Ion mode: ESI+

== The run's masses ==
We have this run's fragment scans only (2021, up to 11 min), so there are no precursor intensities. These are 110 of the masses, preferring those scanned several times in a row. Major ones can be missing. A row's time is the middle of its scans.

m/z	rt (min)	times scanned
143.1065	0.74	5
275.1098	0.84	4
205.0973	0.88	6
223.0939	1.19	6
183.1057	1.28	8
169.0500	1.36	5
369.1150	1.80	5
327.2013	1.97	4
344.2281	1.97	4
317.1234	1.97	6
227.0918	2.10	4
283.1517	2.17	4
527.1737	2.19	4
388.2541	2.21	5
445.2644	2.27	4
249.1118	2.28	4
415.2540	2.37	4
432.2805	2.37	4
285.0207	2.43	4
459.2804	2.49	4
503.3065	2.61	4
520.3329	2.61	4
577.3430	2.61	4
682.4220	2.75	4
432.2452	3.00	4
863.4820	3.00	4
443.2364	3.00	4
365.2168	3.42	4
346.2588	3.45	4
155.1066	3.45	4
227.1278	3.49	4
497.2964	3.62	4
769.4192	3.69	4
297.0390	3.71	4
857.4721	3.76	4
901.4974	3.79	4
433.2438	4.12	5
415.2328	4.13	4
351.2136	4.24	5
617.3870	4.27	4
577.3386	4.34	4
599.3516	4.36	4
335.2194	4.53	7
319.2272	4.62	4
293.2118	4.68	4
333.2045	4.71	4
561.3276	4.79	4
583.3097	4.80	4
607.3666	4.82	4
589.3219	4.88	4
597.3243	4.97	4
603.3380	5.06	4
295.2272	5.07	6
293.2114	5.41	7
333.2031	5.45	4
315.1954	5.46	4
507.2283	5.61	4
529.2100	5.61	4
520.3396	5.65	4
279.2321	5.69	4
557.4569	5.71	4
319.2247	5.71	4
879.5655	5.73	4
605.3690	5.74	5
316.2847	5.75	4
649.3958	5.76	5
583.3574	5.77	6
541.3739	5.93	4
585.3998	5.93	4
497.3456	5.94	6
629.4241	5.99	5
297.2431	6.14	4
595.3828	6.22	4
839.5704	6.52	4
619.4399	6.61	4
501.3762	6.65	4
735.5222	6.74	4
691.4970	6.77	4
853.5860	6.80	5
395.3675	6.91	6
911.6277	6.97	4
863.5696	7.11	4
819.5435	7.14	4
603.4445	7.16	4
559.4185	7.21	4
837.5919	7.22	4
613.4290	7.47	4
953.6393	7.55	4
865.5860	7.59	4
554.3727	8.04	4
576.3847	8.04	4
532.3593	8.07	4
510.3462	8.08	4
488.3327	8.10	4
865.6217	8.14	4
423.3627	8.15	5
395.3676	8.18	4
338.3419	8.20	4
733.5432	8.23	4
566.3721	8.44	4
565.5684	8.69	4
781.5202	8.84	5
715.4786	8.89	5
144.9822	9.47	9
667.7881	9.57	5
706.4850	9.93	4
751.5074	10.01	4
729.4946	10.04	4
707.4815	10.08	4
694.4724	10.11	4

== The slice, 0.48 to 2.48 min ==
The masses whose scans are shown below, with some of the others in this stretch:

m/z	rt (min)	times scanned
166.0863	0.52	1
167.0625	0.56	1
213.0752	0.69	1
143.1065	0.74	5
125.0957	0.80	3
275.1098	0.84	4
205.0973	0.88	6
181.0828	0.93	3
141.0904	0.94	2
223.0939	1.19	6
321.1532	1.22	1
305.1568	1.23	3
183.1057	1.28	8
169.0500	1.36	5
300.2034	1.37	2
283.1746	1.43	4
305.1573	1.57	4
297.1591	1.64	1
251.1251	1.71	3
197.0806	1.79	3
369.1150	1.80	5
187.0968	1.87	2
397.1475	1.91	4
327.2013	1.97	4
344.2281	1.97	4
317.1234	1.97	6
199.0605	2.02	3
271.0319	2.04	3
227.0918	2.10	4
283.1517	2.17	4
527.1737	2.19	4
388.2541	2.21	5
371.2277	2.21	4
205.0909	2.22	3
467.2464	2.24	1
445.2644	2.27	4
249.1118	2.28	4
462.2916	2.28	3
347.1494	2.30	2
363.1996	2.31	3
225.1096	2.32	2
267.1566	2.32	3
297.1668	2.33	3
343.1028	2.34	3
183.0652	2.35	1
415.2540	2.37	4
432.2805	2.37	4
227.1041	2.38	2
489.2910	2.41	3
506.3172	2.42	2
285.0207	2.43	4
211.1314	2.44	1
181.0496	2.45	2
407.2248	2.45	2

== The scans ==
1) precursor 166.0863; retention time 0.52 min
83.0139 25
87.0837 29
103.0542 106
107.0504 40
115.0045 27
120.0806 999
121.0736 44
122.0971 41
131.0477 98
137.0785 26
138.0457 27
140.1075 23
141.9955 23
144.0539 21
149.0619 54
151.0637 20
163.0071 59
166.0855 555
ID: Phenylalanine, C9H11NO2, [M+H]+, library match (level 2). SMILES NC(Cc1ccccc1)C(=O)O Regioisomers cannot be ruled out by MS2. Belongs to Organic acids and derivatives / Carboxylic acids and derivatives.
Peaks:
103.0542 C8H7+ (CH5NO2 lost)
120.0806 C8H10N+ (CH2O2 lost)
166.0855 C9H12NO2+ (precursor)

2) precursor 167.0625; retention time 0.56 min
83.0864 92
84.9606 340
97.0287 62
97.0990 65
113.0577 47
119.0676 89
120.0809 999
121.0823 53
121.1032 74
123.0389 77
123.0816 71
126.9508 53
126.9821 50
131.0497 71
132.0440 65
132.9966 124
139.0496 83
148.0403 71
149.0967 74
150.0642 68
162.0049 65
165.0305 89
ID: By mass alone: 120.0809 C8H10N+.

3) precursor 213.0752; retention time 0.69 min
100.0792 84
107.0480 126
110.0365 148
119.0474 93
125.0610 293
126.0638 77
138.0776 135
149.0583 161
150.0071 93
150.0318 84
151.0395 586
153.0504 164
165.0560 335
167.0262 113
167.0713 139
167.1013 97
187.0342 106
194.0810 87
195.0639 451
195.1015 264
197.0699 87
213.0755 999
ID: Best ion formula, uncertain: C10H13O5+.

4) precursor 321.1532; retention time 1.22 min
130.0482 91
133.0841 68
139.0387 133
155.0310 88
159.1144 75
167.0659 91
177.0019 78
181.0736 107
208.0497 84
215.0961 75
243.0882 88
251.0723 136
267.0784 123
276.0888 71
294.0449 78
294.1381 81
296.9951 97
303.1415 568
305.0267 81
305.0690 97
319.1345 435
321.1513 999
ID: Precursor loses H2O to 303.1415. By mass alone: 139.0387 C7H7O3+.

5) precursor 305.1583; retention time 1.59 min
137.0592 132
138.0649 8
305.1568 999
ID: [M+Na]+ of C12H26O7; probably Hexaethylene glycol, OCCOCCOCCOCCOCCOCCO or a near isomer. This ion alone may not settle the call.
Peaks:
137.0592 C8H9O2+
305.1568 C12H26NaO7+ (precursor)

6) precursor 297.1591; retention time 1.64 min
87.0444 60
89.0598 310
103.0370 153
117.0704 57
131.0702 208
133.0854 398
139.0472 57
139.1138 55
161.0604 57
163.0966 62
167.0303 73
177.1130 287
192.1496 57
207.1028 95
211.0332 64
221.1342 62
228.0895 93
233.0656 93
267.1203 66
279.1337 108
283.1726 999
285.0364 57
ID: By mass alone: 131.0702 C6H11O3+, 117.0704 C9H9+, 89.0598 C4H9O2+, 87.0444 C4H7O2+.

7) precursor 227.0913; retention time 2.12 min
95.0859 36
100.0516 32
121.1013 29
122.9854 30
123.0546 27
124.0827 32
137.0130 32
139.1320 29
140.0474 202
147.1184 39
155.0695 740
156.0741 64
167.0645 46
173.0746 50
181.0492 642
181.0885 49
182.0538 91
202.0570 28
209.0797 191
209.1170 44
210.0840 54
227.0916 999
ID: C11H15O5+; most likely C11H14O5 as [M+H]+. No structure assigned. Class: Organooxygen compounds.
Peaks:
95.0859 C7H11+
140.0474 C7H8O3+•
155.0695 C8H11O3+ (C3H4O2 lost)
181.0492 C9H9O4+ (C2H6O lost)
209.0797 C11H13O4+ (H2O lost)
227.0916 C11H15O5+ (precursor)
Possible structures for C11H14O5 [M+H]+ (probability):
COc1cc(C(=O)CCO)cc(OC)c1O (33%)
3-hydroxy-1-(2-hydroxy-4,5-dimethoxyphenyl)propan-1-one, COc1cc(O)c(C(=O)CCO)cc1OC (15%)
3-hydroxy-1-(3-hydroxy-4,5-dimethoxyphenyl)propan-1-one, COc1cc(C(=O)CCO)cc(O)c1OC (6%)
3-hydroxy-1-(2-hydroxy-4,6-dimethoxyphenyl)propan-1-one, COc1cc(O)c(C(=O)CCO)c(OC)c1 (3%)
other (43%)

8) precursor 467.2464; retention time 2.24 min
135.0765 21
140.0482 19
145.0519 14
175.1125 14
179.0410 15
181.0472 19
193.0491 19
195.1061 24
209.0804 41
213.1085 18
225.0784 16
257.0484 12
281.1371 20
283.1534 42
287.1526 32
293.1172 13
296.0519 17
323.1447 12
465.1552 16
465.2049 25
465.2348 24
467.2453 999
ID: Composition C19H40NaO11+; not identified further. This ion alone may not settle the call.

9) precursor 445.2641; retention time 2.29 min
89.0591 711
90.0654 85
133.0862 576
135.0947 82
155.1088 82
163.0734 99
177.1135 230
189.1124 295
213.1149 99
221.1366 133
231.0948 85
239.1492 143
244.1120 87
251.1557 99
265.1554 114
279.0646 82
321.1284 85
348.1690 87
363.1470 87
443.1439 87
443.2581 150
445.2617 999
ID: [M+H]+ of C19H40O11; best candidate, uncertain: OCCOCCOCCOCCOCCOCCOCCOCCOCCOCO.

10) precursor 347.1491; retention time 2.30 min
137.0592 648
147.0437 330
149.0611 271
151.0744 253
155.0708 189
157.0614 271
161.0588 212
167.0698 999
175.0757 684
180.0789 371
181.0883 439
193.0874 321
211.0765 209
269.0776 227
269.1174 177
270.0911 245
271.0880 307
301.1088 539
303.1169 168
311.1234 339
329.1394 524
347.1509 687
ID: Not annotated.

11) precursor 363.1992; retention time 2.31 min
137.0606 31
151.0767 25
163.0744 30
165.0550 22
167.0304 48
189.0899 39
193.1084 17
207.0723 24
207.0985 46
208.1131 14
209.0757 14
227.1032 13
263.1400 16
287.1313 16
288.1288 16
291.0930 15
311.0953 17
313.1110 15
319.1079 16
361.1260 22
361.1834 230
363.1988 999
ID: Best ion formula, uncertain: C15H32NaO8+. This ion alone may not settle the call.

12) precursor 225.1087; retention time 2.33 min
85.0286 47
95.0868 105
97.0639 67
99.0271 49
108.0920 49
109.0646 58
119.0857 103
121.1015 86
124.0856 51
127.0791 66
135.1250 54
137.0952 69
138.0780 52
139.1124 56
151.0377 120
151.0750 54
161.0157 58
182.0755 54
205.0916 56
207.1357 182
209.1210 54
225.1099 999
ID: Best ion formula, uncertain: C10H18NaO4+. A better scan would help confirm this.

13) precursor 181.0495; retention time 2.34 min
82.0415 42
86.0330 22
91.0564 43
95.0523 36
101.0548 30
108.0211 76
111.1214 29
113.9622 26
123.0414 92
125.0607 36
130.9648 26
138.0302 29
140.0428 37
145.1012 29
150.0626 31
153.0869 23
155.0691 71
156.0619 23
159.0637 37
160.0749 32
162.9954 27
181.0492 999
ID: Best ion formula, uncertain: C9H9O4+.

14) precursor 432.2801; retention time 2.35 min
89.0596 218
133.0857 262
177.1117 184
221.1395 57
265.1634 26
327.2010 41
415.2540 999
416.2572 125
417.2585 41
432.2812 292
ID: Likely Nonaethylene glycol, OCCOCCOCCOCCOCCOCCOCCOCCOCCO (C18H38O10, [M+NH4]+). Class: Organooxygen compounds.
Peaks:
89.0596 C4H9O2+ (piece *CCOCCO)
133.0857 C6H13O3+ (piece *CCOCCOCCO)
177.1117 C8H17O4+ (piece *CCOCCOCCOCCO)
327.2010 C14H31O8+ (piece *OCCOCCOCCOCCOCCOCCOCCO)
415.2540 C18H39O10+ (NH3 lost)
432.2812 C18H42NO10+ (precursor)
Possible structures for C18H38O10 [M+NH4]+ (probability):
Nonaethylene glycol, OCCOCCOCCOCCOCCOCCOCCOCCOCCO (87%)
other (13%)

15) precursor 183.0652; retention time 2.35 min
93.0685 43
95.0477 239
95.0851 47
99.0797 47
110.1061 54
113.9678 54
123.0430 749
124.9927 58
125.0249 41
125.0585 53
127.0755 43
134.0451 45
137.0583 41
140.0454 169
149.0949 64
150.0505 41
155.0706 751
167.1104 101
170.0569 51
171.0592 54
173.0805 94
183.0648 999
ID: [M+H]+ of C9H10O4; probably Syringaldehyde, COc1cc(C=O)cc(OC)c1O or a near isomer. A better scan would help confirm this.
Peaks:
95.0851 C7H11+ (C2O4 lost)
99.0797 C6H11O+ (C3O3 lost)
123.0430 C7H7O2+ (C2H4O2 lost)
125.0585 C7H9O2+ (C2H2O2 lost)
127.0755 C7H11O2+ (C2O2 lost)
155.0706 C8H11O3+ (CO lost)
183.0648 C9H11O4+ (precursor)
Possible structures for C9H10O4 [M+H]+ (probability):
Syringaldehyde, COc1cc(C=O)cc(OC)c1O (32%)
2-hydroxy-4,6-dimethoxybenzaldehyde, COc1cc(O)c(C=O)c(OC)c1 (8%)
2,2-dimethoxycyclohepta-4,6-diene-1,3-dione, COC1(OC)C(=O)C=CC=CC1=O (6%)
3,4-Dimethoxy-5-hydroxybenzaldehyde, COc1cc(C=O)cc(O)c1OC (4%)
other (50%)

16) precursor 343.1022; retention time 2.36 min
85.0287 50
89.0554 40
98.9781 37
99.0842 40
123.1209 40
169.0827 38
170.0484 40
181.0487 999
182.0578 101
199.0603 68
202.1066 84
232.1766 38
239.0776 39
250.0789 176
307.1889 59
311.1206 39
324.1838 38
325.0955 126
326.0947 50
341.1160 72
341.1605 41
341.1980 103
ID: C15H19O9+; most likely C15H18O9 as [M+H]+. No structure assigned.
Peaks:
85.0287 C4H5O2+
181.0487 C9H9O4+
182.0578 C9H10O4+•
199.0603 C9H11O5+

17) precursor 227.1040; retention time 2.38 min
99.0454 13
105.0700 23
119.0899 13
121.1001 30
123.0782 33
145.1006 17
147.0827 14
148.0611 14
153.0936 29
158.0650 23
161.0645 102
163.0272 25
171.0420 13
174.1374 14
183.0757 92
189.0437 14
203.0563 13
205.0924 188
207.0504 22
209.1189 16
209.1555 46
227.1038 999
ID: By mass alone: 145.1006 C11H13+, 105.0700 C8H9+.

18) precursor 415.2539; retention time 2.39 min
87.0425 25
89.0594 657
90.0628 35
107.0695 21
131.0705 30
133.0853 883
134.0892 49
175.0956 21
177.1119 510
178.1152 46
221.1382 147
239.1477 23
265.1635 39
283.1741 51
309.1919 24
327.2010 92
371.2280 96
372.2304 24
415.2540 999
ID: Elutes with scan 14, and together they fit one molecule, C18H38O10, as [M+NH4]+ there and [M+H]+ here. Neutral formula C18H38O10 ([M+H]+); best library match Nonaethylene glycol, SMILES OCCOCCOCCOCCOCCOCCOCCOCCOCCO. Compound class: Organic oxygen compounds / Organooxygen compounds.
Peaks:
89.0594 C4H9O2+ (piece *CCOCCO)
107.0695 C4H11O3+ (piece *OCCOCCO)
131.0705 C6H11O3+
133.0853 C6H13O3+ (piece *CCOCCOCCO)
175.0956 C8H15O4+
177.1119 C8H17O4+ (piece *CCOCCOCCOCCO)
221.1382 C10H21O5+ (piece *CCOCCOCCOCCOCCO)
239.1477 C10H23O6+ (piece *OCCOCCOCCOCCOCCO)
265.1635 C12H25O6+ (piece *CCOCCOCCOCCOCCOCCO)
283.1741 C12H27O7+ (piece *OCCOCCOCCOCCOCCOCCO)
327.2010 C14H31O8+ (piece *OCCOCCOCCOCCOCCOCCOCCO)
371.2280 C16H35O9+ (C2H4O lost)
415.2540 C18H39O10+ (precursor)

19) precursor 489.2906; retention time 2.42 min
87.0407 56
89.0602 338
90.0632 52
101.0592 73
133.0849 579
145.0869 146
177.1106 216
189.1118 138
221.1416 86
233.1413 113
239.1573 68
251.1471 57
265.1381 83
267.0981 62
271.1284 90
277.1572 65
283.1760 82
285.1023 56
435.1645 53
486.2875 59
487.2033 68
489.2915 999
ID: C21H45O12+; most likely C21H44O12 as [M+H]+. No structure assigned.
Peaks:
89.0602 C4H9O2+
101.0592 C5H9O2+
133.0849 C6H13O3+
189.1118 C9H17O4+
283.1760 C12H27O7+
489.2915 C21H45O12+ (precursor)
Possible structures for C21H44O12 [M+H]+ (probability):
OCCOCCOCC(COCCOCCO)(COCCOCCO)COCCOCCO (38%)
OCCOCCOCCOCC(COCCOCCOCCO)OCCOCCOCCO (8%)
COC(O)COCCOCCOCCOCCOCCOCCOCCOCCOCCO (5%)
other (49%)

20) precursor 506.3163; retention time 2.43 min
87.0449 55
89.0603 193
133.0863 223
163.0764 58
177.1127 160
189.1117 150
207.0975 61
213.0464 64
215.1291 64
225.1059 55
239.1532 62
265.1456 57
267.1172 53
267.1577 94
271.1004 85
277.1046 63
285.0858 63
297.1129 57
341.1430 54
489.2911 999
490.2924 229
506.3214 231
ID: Appears at about the same time as scan 19, and the two masses fit one molecule, C21H44O12, as [M+H]+ there and [M+NH4]+ here. That would make the ion C21H48NO12+.
Peaks:
89.0603 C4H9O2+
133.0863 C6H13O3+
177.1127 C8H17O4+
189.1117 C9H17O4+
267.1577 C15H23O4+
489.2911 C21H45O12+ (NH3 lost)
506.3214 C21H48NO12+ (precursor)

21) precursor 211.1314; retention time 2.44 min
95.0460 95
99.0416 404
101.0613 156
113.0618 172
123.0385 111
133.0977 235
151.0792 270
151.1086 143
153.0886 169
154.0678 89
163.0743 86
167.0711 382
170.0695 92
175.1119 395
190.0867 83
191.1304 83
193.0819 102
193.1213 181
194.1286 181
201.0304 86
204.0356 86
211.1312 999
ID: Best ion formula, uncertain: C10H20NaO3+. A better scan would help confirm this.

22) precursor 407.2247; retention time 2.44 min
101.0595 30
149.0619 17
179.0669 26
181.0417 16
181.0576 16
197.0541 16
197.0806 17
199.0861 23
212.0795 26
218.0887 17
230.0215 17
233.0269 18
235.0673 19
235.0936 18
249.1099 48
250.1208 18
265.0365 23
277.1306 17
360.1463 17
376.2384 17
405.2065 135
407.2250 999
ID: Composition C17H36NaO9+; not identified further. This ion alone may not settle the call.

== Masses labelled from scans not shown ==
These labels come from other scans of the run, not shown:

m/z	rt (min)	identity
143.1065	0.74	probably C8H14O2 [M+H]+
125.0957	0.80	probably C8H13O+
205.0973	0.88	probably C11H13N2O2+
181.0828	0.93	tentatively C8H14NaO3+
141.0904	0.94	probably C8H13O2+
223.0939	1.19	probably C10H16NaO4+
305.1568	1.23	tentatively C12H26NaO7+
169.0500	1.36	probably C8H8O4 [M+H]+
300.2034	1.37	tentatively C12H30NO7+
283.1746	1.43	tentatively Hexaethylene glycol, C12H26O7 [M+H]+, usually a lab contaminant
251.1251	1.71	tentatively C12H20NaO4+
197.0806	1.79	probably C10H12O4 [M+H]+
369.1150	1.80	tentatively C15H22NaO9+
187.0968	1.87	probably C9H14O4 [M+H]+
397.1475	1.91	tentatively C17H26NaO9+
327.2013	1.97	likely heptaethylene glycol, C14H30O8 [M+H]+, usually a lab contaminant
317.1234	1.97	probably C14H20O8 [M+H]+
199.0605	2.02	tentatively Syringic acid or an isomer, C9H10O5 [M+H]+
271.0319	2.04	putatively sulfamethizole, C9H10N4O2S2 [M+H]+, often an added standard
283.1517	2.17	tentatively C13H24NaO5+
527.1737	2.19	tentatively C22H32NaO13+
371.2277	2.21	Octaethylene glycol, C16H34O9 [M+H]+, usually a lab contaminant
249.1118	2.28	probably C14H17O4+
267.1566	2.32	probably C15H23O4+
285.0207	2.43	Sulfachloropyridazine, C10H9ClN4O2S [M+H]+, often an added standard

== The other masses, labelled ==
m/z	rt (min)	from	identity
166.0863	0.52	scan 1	putatively Phenylalanine, C9H11NO2 [M+H]+
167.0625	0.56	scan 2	unassigned
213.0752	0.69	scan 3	tentatively C10H13O5+
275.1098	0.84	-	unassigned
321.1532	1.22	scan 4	unassigned
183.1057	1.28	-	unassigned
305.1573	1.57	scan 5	likely Hexaethylene glycol or an isomer, C12H26O7 [M+Na]+, usually a lab contaminant
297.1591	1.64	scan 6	unassigned
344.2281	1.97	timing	probably [M+NH4]+ of the molecule that gives 327.2013 (likely heptaethylene glycol), usually a lab contaminant
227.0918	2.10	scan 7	probably C11H14O5 [M+H]+
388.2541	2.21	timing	probably [M+NH4]+ of the molecule that gives 371.2277 (Octaethylene glycol), usually a lab contaminant
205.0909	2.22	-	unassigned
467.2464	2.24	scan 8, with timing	probably [M+Na]+ of the molecule that gives 445.2644 (tentatively OCCOCCOCCOCCOCCOCCOCCOCCOCCOCO), usually a lab contaminant
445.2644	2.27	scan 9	tentatively OCCOCCOCCOCCOCCOCCOCCOCCOCCOCO, C19H40O11 [M+H]+, usually a lab contaminant
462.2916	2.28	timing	probably [M+NH4]+ of the molecule that gives 445.2644 (tentatively OCCOCCOCCOCCOCCOCCOCCOCCOCCOCO), usually a lab contaminant
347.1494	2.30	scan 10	unassigned
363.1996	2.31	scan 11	tentatively C15H32NaO8+
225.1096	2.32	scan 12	tentatively C10H18NaO4+
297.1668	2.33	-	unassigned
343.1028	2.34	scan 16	probably C15H18O9 [M+H]+
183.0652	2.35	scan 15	likely Syringaldehyde or an isomer, C9H10O4 [M+H]+
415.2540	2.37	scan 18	putatively Nonaethylene glycol, C18H38O10 [M+H]+, usually a lab contaminant
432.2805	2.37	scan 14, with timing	probably [M+NH4]+ of the molecule that gives 415.2540 (putatively Nonaethylene glycol), usually a lab contaminant
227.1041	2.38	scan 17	unassigned
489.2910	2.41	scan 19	probably C21H44O12 [M+H]+, in a PEG-type series, so probably a contaminant
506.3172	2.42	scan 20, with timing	probably [M+NH4]+ of the molecule that gives 489.2910 (C21H44O12), in a PEG-type series, so probably a contaminant
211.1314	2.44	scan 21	tentatively C10H20NaO3+
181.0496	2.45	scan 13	tentatively C9H9O4+
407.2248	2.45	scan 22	probably C17H36NaO9+

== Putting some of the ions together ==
- At 1.97 min, 2 masses probably come from one molecule, likely heptaethylene glycol (C14H30O8), usually a lab contaminant: 327.2013 [M+H]+ and 344.2281 [M+NH4]+.
- At 2.21 min, 2 masses probably come from one molecule, Octaethylene glycol (C16H34O9), usually a lab contaminant: 371.2277 [M+H]+ and 388.2541 [M+NH4]+.
- At 2.27 min, 3 masses probably come from one molecule, tentatively OCCOCCOCCOCCOCCOCCOCCOCCOCCOCO (C19H40O11), usually a lab contaminant: 445.2644 [M+H]+, 467.2464 [M+Na]+ and 462.2916 [M+NH4]+.
- At 2.37 min, 2 masses probably come from one molecule, putatively Nonaethylene glycol (C18H38O10), usually a lab contaminant: 415.2540 [M+H]+ and 432.2805 [M+NH4]+.
- At 2.41 min, 2 masses probably come from one molecule, C21H44O12, in a PEG-type series, so probably a contaminant: 489.2910 [M+H]+ and 506.3172 [M+NH4]+.